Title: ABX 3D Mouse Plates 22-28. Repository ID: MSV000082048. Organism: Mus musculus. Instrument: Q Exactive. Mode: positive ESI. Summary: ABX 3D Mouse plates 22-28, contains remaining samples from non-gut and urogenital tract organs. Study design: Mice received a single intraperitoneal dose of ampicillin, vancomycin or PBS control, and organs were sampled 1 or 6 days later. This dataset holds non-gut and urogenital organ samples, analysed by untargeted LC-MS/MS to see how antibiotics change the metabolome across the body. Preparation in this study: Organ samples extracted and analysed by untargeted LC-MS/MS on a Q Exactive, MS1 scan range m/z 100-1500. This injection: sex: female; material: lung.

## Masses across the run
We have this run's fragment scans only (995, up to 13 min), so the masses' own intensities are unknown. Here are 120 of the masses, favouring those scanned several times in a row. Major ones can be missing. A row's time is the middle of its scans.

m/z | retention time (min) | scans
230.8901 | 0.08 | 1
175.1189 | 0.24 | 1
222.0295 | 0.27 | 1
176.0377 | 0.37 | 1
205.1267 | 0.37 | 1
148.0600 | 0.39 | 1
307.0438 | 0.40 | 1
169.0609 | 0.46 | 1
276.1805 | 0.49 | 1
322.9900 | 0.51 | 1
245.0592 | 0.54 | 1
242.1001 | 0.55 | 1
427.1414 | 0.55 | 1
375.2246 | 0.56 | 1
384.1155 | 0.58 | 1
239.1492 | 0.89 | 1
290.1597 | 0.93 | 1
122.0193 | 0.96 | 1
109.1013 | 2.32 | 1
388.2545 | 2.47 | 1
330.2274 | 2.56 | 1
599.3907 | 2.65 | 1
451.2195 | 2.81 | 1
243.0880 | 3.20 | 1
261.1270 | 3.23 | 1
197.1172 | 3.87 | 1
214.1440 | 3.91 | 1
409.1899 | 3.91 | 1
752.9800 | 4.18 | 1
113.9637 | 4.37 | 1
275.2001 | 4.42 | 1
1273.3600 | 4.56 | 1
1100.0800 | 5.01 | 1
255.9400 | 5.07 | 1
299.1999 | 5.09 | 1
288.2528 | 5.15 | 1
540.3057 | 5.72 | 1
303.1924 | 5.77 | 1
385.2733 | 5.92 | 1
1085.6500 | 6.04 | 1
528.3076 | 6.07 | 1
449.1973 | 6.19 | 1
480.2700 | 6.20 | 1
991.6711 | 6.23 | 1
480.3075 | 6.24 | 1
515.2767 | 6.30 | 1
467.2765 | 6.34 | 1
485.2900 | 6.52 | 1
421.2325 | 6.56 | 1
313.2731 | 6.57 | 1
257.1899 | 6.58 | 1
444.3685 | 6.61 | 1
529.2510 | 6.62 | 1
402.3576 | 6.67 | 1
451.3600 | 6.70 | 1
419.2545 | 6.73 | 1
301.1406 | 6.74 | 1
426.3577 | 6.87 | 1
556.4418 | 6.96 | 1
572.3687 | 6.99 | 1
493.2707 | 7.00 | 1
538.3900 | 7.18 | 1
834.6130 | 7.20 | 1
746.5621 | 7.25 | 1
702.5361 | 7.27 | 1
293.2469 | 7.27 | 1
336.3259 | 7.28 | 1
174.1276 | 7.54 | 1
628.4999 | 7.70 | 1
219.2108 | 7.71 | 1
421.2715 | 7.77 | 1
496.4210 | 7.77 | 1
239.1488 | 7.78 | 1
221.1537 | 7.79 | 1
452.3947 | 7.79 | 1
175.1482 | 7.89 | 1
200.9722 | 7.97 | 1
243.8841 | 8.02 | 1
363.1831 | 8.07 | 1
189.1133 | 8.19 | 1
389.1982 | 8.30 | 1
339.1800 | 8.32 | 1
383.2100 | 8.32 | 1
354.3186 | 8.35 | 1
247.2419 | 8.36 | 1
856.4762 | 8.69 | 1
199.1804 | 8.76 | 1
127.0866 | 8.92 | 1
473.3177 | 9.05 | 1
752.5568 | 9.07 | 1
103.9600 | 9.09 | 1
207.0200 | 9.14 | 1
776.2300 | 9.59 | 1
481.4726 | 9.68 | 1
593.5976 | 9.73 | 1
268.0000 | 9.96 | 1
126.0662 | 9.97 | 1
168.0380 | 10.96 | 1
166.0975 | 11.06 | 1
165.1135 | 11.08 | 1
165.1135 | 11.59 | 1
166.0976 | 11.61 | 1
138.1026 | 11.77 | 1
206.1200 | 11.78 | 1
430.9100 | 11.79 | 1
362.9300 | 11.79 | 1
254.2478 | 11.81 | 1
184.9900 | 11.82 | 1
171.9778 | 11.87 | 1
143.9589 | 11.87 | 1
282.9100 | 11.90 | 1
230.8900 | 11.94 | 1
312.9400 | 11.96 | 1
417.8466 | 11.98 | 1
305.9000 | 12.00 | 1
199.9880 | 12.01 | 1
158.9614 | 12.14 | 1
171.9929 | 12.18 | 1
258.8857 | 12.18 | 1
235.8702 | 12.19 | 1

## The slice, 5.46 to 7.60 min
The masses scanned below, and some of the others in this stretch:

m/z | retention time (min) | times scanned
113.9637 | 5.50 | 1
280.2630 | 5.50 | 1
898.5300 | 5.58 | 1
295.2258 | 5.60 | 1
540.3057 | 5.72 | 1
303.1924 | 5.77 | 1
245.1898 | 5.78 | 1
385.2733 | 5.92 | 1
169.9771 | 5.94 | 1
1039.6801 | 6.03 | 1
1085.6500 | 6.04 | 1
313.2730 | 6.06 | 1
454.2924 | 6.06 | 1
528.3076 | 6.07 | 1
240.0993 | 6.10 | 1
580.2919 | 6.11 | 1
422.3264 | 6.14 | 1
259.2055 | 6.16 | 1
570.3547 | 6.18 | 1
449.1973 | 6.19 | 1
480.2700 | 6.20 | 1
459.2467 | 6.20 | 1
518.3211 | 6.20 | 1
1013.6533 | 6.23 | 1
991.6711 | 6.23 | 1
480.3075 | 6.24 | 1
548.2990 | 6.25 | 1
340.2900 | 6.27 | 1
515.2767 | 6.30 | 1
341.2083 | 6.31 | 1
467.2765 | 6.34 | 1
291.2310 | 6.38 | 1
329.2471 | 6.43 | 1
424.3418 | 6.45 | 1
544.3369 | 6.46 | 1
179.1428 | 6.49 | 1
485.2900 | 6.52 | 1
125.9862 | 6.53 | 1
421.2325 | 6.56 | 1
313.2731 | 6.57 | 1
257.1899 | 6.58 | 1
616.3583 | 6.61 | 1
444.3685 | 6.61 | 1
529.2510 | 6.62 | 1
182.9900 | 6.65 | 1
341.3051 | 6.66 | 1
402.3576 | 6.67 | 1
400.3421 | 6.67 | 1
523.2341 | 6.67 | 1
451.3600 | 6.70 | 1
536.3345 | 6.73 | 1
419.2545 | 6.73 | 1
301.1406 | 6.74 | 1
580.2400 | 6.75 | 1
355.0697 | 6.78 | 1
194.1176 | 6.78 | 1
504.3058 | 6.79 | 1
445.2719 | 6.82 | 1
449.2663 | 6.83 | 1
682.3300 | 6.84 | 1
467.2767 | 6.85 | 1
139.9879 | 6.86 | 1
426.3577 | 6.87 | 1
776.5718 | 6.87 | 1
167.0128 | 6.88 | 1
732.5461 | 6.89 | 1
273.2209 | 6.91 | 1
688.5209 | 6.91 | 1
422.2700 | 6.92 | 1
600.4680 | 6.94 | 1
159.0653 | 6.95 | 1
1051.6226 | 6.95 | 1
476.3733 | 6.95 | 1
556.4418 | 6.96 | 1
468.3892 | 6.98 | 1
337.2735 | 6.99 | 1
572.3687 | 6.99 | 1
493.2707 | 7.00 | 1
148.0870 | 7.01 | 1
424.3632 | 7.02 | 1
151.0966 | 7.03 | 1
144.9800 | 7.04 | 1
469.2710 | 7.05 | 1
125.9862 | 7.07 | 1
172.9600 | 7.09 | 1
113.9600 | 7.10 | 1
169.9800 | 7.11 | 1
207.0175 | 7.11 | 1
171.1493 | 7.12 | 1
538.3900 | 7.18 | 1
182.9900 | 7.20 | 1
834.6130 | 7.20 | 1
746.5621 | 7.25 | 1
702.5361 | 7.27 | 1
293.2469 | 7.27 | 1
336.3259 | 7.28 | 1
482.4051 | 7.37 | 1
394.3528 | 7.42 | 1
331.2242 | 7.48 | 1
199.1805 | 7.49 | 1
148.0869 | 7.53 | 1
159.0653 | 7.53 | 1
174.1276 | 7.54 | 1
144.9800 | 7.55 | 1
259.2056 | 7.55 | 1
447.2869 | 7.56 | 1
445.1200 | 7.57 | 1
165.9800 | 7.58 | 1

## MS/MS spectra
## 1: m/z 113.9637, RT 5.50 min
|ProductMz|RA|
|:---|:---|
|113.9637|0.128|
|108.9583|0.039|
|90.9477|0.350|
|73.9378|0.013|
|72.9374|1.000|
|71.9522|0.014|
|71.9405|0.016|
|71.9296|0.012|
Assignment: Likely inorganic or metal-containing ion. Confidence 0.80.

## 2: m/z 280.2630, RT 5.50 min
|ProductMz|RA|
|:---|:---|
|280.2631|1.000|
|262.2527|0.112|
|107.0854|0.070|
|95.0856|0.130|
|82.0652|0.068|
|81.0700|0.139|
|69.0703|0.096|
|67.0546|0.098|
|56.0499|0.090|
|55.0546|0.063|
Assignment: Tentatively the lipid SPB 18:2;O2 (C18H35NO2, [M+H-H2O]+). Confidence 0.66.
Peak assignments:
  280.2631 = C18H34NO+ precursor
  262.2527 = C18H32N+ (H2O lost)
  107.0854 = C8H11+
  95.0856 = C7H11+
  82.0652 = C5H8N+
  81.0700 = C6H9+
  69.0703 = C5H9+
  67.0546 = C5H7+
  56.0499 = C3H6N+
  55.0546 = C4H7+

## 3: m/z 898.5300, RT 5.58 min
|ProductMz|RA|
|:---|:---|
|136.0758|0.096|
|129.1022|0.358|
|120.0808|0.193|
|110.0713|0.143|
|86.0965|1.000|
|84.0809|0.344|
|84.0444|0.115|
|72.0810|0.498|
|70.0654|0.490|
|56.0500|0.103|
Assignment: Low-mass fragments fit 136.0758 C8H10NO+, 129.1022 C6H13N2O+, 120.0808 C8H10N+, 110.0713 C5H8N3+, 86.0965 C5H12N+, 84.0809 C5H10N+, 84.0444 C4H6NO+, 72.0810 C4H10N+, 70.0654 C4H8N+, 56.0500 C3H6N+. No formula scored well. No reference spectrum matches.

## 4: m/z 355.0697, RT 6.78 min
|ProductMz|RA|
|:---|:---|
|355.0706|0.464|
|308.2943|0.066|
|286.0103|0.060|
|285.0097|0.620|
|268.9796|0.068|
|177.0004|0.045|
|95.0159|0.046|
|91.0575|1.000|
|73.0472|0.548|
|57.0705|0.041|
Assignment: Likely siloxane background ion. Confidence 0.95.

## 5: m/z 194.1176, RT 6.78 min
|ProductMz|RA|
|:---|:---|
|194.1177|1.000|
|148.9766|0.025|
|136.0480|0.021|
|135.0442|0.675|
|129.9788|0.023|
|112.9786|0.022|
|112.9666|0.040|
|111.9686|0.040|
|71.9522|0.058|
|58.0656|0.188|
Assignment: Composition C11H16NO2+; not identified further. This scan alone may not settle the call. Confidence 0.97.
Peak assignments:
  194.1177 = C11H16NO2+ precursor
  135.0442 = C8H7O2+ (C3H9N lost)
  58.0656 = C3H8N+
Possible structures for C11H16NO2 [M]+ (probability):
  (4-carboxyphenyl)methyl-trimethylazanium, C[N+](C)(C)Cc1ccc(C(=O)O)cc1: 0.47
  other: 0.53

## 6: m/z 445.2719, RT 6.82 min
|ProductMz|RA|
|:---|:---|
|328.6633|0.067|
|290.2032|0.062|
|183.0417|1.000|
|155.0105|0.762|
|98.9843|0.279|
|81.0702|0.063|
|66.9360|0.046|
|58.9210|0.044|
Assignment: Low-mass fragments fit 81.0702 C6H9+. Candidate ion formulas, none certain: C23H42O6P+ 0.20. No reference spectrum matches.

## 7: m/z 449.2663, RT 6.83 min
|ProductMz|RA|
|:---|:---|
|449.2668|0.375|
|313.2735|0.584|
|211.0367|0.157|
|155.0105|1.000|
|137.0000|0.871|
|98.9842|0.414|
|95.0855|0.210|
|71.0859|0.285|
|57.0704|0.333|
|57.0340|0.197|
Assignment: Low-mass fragments fit 95.0855 C7H11+, 71.0859 C5H11+, 57.0704 C4H9+, 57.0340 C3H5O+. Candidate ion formulas, none certain: C22H42O7P+ 0.37. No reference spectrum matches.

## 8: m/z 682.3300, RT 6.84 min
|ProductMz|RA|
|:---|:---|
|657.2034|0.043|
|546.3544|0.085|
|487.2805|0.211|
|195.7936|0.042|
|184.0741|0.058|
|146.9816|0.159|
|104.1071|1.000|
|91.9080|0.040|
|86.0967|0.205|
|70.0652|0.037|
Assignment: Low-mass fragments fit 104.1071 C5H14NO+, 86.0967 C5H12N+. No formula scored well. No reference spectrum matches.

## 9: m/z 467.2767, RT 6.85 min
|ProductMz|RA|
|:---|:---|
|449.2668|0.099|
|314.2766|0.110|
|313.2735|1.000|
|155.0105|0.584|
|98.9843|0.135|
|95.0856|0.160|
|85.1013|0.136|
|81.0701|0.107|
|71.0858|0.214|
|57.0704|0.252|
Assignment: Ion formula probably C22H44O8P+. Confidence 0.68.
Peak assignments:
  449.2668 = C22H42O7P+ (H2O lost)
  313.2735 = C19H37O3+
  155.0105 = C3H8O5P+
  98.9843 = H4O4P+
  95.0856 = C7H11+
  85.1013 = C6H13+
  81.0701 = C6H9+
  71.0858 = C5H11+
  57.0704 = C4H9+

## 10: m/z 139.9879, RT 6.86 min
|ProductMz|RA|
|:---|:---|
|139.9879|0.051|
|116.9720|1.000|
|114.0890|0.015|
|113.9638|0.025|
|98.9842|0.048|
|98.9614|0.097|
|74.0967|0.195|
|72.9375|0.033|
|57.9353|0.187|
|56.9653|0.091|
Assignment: Likely inorganic or metal-containing ion. Confidence 0.80.

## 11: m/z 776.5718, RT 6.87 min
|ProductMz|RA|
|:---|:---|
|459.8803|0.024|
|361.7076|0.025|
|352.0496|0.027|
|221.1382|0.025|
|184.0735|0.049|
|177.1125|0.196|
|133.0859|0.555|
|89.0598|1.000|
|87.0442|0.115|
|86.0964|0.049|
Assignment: Ion formula probably C38H82NO14+. Confidence 0.50.
Peak assignments:
  177.1125 = C8H17O4+
  133.0859 = C6H13O3+
  89.0598 = C4H9O2+
  87.0442 = C4H7O2+
Possible structures for C38H78O14 [M+NH4]+ (probability):
  CCCCCCCCCCCCOCCOCCOCCOCCOCCOCCOCCOCCOCCOCCOCCOCCOCCO: 0.42
  other: 0.58

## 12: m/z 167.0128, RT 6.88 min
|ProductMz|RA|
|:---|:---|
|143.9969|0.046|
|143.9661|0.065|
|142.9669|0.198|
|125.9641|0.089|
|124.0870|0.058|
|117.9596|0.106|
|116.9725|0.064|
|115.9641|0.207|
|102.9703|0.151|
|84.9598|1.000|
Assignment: Likely inorganic or metal-containing ion. Confidence 0.80.

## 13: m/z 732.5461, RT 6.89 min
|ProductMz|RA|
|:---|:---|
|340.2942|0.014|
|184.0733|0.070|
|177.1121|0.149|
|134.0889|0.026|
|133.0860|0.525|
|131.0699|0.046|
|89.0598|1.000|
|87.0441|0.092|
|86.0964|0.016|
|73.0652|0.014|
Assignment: [M+NH4]+ of C36H74O13; a weak lead is CCCCCCCCCCCCOCCOCCOCCOCCOCCOCCOCCOCCOCCOCCOCCOCCO or something close to it. Confidence 0.59.
Peak assignments:
  177.1121 = C8H17O4+
  133.0860 = C6H13O3+
  131.0699 = C6H11O3+
  89.0598 = C4H9O2+
  87.0441 = C4H7O2+

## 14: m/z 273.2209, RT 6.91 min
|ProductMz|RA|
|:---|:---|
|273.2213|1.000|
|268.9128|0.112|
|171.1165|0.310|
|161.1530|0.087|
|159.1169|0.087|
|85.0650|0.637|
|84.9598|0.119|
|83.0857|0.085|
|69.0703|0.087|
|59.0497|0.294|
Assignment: Ion formula probably C19H29O+. Confidence 0.80.
Peak assignments:
  273.2213 = C19H29O+ precursor
  171.1165 = C13H15+
  159.1169 = C12H15+
  85.0650 = C5H9O+
  83.0857 = C6H11+
  69.0703 = C5H9+
  59.0497 = C3H7O+
Possible structures for C19H28O [M+H]+ (probability):
  CC(=O)CCCc1ccc2c(c1)C(C)(C)CCC2(C)C: 0.10
  CCCCC(=O)c1ccc2c(c1)C(C)(C)CCC2(C)C: 0.07
  Cc1cc2c(c3c1CCOC3)C(C)(C)CC(C)C2(C)C: 0.06
  other: 0.77

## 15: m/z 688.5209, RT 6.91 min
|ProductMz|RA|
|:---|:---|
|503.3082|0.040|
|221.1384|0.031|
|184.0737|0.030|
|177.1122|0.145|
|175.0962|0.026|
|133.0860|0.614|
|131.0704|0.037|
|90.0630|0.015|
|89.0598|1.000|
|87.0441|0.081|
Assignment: Likely formula C34H70O12 ([M+NH4]+, ion C34H74NO12+). Confidence 0.89. Class: Organooxygen compounds.
Peak assignments:
  503.3082 = C22H47O12+
  177.1122 = C8H17O4+
  133.0860 = C6H13O3+
  89.0598 = C4H9O2+
  87.0441 = C4H7O2+
Possible structures for C34H70O12 [M+NH4]+ (probability):
  CCCCCCCCCCCCOCCOCCOCCOCCOCCOCCOCCOCCOCCOCCOCCO: 0.36
  CCCCCCCCCCC(C)OCCOCCOCCOCCOCCOCCOCCOCCOCCOCCOCCO (in silico): 0.04
  other: 0.60

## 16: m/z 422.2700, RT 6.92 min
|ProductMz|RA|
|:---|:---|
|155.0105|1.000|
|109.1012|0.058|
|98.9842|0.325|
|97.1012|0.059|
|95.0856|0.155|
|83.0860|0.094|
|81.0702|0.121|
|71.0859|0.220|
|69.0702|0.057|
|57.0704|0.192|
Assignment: Low-mass fragments fit 109.1012 C8H13+, 97.1012 C7H13+, 95.0856 C7H11+, 83.0860 C6H11+, 81.0702 C6H9+, 71.0859 C5H11+, 69.0702 C5H9+, 57.0704 C4H9+. No formula scored well. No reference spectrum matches.

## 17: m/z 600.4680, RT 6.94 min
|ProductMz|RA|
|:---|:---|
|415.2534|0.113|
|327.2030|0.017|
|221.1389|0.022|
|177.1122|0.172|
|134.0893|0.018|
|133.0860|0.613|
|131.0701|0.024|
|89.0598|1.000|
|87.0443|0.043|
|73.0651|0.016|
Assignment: [M+NH4]+ of C30H62O10; probably Polidocanol, CCCCCCCCCCCCOCCOCCOCCOCCOCCOCCOCCOCCOCCO or a near isomer. Confidence 0.86.
Peak assignments:
  415.2534 = C18H39O10+
  177.1122 = C8H17O4+
  133.0860 = C6H13O3+
  89.0598 = C4H9O2+
  87.0443 = C4H7O2+

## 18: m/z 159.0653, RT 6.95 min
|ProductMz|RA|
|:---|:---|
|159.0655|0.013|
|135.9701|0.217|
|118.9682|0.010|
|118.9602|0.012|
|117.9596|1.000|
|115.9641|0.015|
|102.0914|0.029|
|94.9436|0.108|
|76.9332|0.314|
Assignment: Likely inorganic or metal-containing ion. Confidence 0.80.

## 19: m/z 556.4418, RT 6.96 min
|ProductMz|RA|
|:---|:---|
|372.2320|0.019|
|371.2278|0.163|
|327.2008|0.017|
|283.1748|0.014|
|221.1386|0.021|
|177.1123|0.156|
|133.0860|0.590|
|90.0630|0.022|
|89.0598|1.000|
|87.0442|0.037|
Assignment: [M+NH4]+ of C28H58O9; probably Octaethylene glycol monododecyl ether, CCCCCCCCCCCCOCCOCCOCCOCCOCCOCCOCCOCCO or a near isomer. Confidence 0.74.
Peak assignments:
  371.2278 = C16H35O9+
  177.1123 = C8H17O4+
  133.0860 = C6H13O3+
  89.0598 = C4H9O2+

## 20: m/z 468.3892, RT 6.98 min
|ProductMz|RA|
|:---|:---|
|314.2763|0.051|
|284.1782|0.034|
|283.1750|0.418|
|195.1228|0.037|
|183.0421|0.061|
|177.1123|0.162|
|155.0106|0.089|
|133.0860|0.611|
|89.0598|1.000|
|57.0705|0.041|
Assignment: Likely formula C24H50O7 ([M+NH4]+, ion C24H54NO7+). Confidence 0.89. Class: Organooxygen compounds.
Peak assignments:
  283.1750 = C12H27O7+
  57.0705 = C4H9+
Possible structures for C24H50O7 [M+NH4]+ (probability):
  Hexaethylene glycol monododecyl ether, CCCCCCCCCCCCOCCOCCOCCOCCOCCOCCO: 0.15
  CCCCCCCCCCC(C)OCCOCCOCCOCCOCCOCCO (in silico): 0.05
  CCCCCCCC(CCCC)OCCOCCOCCOCCOCCOCCO: 0.04
  other: 0.76

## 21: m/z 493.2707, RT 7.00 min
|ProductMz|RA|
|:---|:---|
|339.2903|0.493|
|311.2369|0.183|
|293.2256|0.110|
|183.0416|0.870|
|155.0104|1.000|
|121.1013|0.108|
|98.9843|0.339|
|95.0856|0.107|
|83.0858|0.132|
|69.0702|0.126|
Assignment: Low-mass fragments fit 121.1013 C9H13+, 95.0856 C7H11+, 83.0858 C6H11+, 69.0702 C5H9+. Candidate ion formulas, none certain: C27H42O6P+ 0.49. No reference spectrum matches.

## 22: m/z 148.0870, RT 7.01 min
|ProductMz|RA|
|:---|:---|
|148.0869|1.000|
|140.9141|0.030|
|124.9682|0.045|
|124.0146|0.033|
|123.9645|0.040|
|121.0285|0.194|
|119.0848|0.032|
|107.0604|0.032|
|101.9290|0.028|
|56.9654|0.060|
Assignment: Ion formula probably C8H10N3+.

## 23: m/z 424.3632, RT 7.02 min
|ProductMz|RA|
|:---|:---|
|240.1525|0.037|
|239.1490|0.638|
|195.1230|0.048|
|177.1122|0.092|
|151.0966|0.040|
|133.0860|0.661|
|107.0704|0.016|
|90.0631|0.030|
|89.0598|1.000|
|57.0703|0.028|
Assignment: [M+NH4]+ of C22H46O6; probably Laureth-5, CCCCCCCCCCCCOCCOCCOCCOCCOCCO or a near isomer. Confidence 0.78. Class: Organooxygen compounds.
Peak assignments:
  239.1490 = C10H23O6+
  195.1230 = C8H19O5+
  151.0966 = C6H15O4+
Possible structures for C22H46O6 [M+NH4]+ (probability):
  Laureth-5, CCCCCCCCCCCCOCCOCCOCCOCCOCCO: 0.49
  CCCCCCCCCCC(C)OCCOCCOCCOCCOCCO: 0.17
  CCCCCCCCCC(CC)OCCOCCOCCOCCOCCO: 0.09
  CCCCCCCC(CCCC)OCCOCCOCCOCCOCCO: 0.04
  other: 0.21

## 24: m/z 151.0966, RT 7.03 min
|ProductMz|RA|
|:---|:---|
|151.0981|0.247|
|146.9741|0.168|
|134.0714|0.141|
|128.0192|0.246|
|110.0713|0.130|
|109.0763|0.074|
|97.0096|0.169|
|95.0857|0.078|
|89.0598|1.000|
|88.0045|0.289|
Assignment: Likely Triethylene glycol, OCCOCCOCCO (C6H14O4, [M+H]+).

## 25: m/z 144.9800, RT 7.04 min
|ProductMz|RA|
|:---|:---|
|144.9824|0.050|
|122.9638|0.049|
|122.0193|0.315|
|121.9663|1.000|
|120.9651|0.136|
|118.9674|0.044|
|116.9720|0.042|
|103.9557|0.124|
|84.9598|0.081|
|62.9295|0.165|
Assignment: Likely inorganic or metal-containing ion. Confidence 0.80.

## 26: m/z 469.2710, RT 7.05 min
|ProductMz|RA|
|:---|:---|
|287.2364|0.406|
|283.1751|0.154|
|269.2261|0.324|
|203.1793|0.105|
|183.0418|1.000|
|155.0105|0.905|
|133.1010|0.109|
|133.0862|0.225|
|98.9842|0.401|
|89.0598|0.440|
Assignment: Low-mass fragments fit 133.1010 C10H13+, 133.0862 C6H13O3+, 89.0598 C4H9O2+. Candidate ion formulas, none certain: C25H42O6P+ 0.46. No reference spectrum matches.

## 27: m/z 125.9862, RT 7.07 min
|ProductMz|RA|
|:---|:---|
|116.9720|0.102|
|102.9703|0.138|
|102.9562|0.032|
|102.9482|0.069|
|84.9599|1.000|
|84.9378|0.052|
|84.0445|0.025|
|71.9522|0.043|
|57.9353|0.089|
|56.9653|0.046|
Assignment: Likely inorganic or metal-containing ion. Confidence 0.80.

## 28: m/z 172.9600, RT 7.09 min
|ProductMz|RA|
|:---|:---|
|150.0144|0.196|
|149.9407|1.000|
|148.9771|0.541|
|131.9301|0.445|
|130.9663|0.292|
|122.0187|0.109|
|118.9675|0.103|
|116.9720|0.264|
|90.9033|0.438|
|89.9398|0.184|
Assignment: Likely inorganic or metal-containing ion. Confidence 0.80.

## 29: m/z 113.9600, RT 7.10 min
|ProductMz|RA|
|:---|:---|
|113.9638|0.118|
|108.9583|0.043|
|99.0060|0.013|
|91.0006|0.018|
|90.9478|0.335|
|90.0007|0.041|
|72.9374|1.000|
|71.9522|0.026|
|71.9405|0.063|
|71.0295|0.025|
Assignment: Likely inorganic or metal-containing ion. Confidence 0.80.

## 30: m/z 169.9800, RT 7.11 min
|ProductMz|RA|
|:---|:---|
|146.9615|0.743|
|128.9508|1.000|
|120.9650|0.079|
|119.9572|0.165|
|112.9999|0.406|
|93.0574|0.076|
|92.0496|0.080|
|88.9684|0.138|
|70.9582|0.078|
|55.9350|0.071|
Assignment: Likely inorganic or metal-containing ion. Confidence 0.80.

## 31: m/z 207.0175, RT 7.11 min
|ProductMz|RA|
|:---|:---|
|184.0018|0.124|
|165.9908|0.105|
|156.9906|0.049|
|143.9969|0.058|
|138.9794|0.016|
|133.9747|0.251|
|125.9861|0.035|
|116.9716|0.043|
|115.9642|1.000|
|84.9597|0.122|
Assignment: Likely inorganic or metal-containing ion. Confidence 0.80.

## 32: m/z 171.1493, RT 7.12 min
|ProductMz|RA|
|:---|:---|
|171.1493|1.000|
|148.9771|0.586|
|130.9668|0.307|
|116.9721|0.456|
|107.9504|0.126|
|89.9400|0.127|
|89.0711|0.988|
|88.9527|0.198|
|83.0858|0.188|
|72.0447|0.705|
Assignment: [M+H]+ of C9H18N2O; a weak lead is 3-Cyclohexyl-1,1-dimethylurea, CN(C)C(=O)NC1CCCCC1 or something close to it. Confidence 0.51.
Peak assignments:
  171.1493 = C9H19N2O+ precursor
  89.0711 = C3H9N2O+ (C6H10 lost)
  83.0858 = C6H11+ (C3H8N2O lost)
  72.0447 = C3H6NO+ (C6H13N lost)
Possible structures for C9H18N2O [M+H]+ (probability):
  3-Cyclohexyl-1,1-dimethylurea, CN(C)C(=O)NC1CCCCC1: 0.47
  other: 0.53

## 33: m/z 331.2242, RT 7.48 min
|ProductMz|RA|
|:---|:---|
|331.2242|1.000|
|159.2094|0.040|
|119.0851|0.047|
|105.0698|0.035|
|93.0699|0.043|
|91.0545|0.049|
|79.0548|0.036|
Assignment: Ion formula probably C19H32NaO3+. Confidence 0.50.
Peak assignments:
  331.2242 = C19H32NaO3+ precursor
  119.0851 = C9H11+
  105.0698 = C8H9+
  93.0699 = C7H9+
  91.0545 = C7H7+
  79.0548 = C6H7+

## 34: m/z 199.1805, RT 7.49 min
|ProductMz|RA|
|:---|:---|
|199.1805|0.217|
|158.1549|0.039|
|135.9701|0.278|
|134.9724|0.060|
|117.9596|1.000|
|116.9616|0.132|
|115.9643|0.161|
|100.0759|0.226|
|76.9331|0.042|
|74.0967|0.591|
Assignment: Likely formula C11H22N2O ([M+H]+, ion C11H23N2O+). Much of the strong signal is not assigned to this ion.

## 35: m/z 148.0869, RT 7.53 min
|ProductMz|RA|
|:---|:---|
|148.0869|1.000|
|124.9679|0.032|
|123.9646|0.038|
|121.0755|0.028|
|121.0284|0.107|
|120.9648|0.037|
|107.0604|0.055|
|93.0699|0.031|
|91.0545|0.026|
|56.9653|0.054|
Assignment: Ion formula probably C8H10N3+.

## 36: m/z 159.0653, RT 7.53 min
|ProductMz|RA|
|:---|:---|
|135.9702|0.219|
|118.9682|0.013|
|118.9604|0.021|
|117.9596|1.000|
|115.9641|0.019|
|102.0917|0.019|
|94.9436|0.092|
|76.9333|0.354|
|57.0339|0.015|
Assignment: Likely inorganic or metal-containing ion. Confidence 0.80.

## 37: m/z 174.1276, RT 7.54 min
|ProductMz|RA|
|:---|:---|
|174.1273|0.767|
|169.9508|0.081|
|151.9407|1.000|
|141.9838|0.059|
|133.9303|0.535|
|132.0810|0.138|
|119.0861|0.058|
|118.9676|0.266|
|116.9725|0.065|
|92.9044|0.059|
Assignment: Ion formula probably C12H16N+. This scan alone may not settle the call. Much of the strong signal is not assigned to this ion.

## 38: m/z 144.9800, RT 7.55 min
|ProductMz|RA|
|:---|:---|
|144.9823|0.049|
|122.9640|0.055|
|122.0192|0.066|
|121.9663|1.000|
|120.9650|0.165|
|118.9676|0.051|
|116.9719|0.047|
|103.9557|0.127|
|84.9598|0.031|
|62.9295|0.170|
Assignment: Likely inorganic or metal-containing ion. Confidence 0.80.

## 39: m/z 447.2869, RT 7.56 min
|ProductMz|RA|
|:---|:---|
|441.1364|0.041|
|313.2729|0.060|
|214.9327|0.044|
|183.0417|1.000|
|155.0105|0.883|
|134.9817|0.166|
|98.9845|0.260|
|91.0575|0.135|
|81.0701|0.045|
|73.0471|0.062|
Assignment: Ion formula probably C23H44O6P+. Another ion of the same compound would help confirm this. Confidence 0.65.
Peak assignments:
  313.2729 = C19H37O3+
  183.0417 = C5H12O5P+
  155.0105 = C3H8O5P+
  98.9845 = H4O4P+
  81.0701 = C6H9+

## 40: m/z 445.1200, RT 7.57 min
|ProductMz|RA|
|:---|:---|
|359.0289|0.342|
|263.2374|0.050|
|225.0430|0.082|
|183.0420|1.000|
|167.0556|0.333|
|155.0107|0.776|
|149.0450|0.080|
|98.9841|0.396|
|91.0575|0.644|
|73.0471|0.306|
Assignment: Likely metal adduct ion. Confidence 0.58.

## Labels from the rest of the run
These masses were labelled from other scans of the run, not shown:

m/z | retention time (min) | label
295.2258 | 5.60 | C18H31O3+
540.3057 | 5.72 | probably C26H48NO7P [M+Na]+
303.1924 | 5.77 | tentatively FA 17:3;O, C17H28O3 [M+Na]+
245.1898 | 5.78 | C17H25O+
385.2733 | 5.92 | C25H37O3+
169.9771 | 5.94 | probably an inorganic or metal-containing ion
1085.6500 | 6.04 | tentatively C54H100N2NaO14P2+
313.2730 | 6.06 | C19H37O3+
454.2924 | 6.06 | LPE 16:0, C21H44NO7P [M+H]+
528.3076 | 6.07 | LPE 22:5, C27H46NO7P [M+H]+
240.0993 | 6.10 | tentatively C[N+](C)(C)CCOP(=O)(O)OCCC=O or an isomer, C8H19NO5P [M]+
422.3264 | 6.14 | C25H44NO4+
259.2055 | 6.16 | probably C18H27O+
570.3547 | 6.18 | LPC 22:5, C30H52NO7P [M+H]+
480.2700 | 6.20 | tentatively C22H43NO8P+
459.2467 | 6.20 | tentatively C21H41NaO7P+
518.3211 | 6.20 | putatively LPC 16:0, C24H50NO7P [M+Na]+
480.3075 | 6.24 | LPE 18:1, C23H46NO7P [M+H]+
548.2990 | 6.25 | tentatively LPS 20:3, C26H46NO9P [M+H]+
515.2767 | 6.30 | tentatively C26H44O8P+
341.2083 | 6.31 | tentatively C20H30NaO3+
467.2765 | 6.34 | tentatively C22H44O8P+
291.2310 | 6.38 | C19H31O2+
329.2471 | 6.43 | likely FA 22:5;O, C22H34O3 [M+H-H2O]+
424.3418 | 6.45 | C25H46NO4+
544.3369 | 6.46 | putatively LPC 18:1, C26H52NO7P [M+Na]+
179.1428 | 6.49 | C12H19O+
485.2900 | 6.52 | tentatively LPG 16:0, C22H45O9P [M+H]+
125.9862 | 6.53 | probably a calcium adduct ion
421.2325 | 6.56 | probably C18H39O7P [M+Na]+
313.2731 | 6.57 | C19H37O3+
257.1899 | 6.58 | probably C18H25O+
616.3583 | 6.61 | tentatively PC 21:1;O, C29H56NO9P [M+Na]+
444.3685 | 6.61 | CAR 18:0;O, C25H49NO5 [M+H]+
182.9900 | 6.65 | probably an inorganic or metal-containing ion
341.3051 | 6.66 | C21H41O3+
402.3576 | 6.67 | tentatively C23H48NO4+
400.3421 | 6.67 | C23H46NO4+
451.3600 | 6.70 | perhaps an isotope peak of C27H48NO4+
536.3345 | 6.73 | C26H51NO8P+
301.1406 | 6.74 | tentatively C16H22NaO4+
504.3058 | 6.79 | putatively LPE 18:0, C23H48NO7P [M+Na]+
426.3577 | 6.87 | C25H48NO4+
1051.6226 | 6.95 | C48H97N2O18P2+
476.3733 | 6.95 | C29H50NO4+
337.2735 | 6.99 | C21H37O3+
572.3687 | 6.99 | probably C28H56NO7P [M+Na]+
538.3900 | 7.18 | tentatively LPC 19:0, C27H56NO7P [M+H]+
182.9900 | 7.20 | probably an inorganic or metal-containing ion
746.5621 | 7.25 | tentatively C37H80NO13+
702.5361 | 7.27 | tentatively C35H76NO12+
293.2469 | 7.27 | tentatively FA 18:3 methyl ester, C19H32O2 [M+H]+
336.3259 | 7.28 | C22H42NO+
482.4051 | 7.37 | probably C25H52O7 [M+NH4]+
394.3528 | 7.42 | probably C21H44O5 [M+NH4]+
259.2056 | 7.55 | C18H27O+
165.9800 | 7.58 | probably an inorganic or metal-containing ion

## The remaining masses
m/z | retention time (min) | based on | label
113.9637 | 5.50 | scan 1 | probably an inorganic or metal-containing ion
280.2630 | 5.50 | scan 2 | tentatively SPB 18:2;O2, C18H35NO2 [M+H-H2O]+
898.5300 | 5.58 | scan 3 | not assigned
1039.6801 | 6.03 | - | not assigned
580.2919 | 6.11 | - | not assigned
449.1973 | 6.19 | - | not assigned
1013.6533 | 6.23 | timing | probably [2M+Na]+ of the molecule that gives 518.3211 (putatively LPC 16:0)
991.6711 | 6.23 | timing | probably [2M+H]+ of the molecule that gives 518.3211 (putatively LPC 16:0)
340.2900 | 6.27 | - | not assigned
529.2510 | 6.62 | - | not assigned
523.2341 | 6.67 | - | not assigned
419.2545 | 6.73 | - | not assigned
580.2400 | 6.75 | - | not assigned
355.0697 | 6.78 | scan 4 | probably a siloxane background ion
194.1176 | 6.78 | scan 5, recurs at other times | probably C11H16NO2+ (perhaps background, or a peak's tail)
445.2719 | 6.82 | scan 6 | not assigned
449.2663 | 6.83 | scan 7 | not assigned
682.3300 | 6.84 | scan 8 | not assigned
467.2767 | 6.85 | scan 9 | tentatively C22H44O8P+
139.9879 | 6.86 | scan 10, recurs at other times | probably an inorganic or metal-containing ion (perhaps background, or a peak's tail)
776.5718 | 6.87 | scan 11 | tentatively C38H82NO14+, in a PEG-type series, so probably a contaminant
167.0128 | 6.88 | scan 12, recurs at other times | probably an inorganic or metal-containing ion (perhaps background, or a peak's tail)
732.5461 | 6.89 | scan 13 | tentatively CCCCCCCCCCCCOCCOCCOCCOCCOCCOCCOCCOCCOCCOCCOCCOCCO or an isomer, C36H74O13 [M+NH4]+, usually a lab contaminant
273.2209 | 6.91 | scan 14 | tentatively C19H29O+
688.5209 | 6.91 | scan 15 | probably C34H70O12 [M+NH4]+, in a PEG-type series, so probably a contaminant
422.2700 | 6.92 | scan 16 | not assigned
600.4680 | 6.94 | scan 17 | likely Polidocanol or an isomer, C30H62O10 [M+NH4]+, usually a lab contaminant
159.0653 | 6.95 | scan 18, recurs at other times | probably an inorganic or metal-containing ion (perhaps background, or a peak's tail)
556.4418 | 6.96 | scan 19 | likely Octaethylene glycol monododecyl ether or an isomer, C28H58O9 [M+NH4]+, usually a lab contaminant
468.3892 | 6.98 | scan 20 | probably C24H50O7 [M+NH4]+, in a PEG-type series, so probably a contaminant
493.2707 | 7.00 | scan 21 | not assigned
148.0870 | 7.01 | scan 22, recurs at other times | tentatively C8H10N3+ (perhaps background, or a peak's tail)
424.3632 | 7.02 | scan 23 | likely Laureth-5 or an isomer, C22H46O6 [M+NH4]+, usually a lab contaminant
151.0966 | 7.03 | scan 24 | likely Triethylene glycol, C6H14O4 [M+H]+, usually a lab contaminant
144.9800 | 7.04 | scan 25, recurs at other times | probably an inorganic or metal-containing ion (perhaps background, or a peak's tail)
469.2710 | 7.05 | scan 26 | not assigned
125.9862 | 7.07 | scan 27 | probably an inorganic or metal-containing ion
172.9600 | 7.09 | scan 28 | probably an inorganic or metal-containing ion
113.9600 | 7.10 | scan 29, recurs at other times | probably an inorganic or metal-containing ion (perhaps background, or a peak's tail)
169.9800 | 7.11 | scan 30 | probably an inorganic or metal-containing ion
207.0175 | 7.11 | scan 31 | probably an inorganic or metal-containing ion
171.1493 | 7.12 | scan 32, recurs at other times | tentatively 3-Cyclohexyl-1,1-dimethylurea or an isomer, C9H18N2O [M+H]+ (perhaps background, or a peak's tail)
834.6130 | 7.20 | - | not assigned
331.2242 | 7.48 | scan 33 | tentatively C19H32NaO3+
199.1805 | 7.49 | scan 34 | probably C11H22N2O [M+H]+ (the spectrum may be mixed)
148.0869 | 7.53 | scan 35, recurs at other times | tentatively C8H10N3+ (perhaps background, or a peak's tail)
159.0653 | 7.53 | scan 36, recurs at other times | probably an inorganic or metal-containing ion (perhaps background, or a peak's tail)
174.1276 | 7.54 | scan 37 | tentatively C12H16N+ (the spectrum may be mixed)
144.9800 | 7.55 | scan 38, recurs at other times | probably an inorganic or metal-containing ion (perhaps background, or a peak's tail)
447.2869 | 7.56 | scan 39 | tentatively C23H44O6P+
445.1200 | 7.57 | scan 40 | probably a metal adduct ion

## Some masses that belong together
- At 6.20 min, 3 masses probably come from one molecule, putatively LPC 16:0 (C24H50NO7P): 518.3211 [M+Na]+, 991.6711 [2M+H]+ and 1013.6533 [2M+Na]+.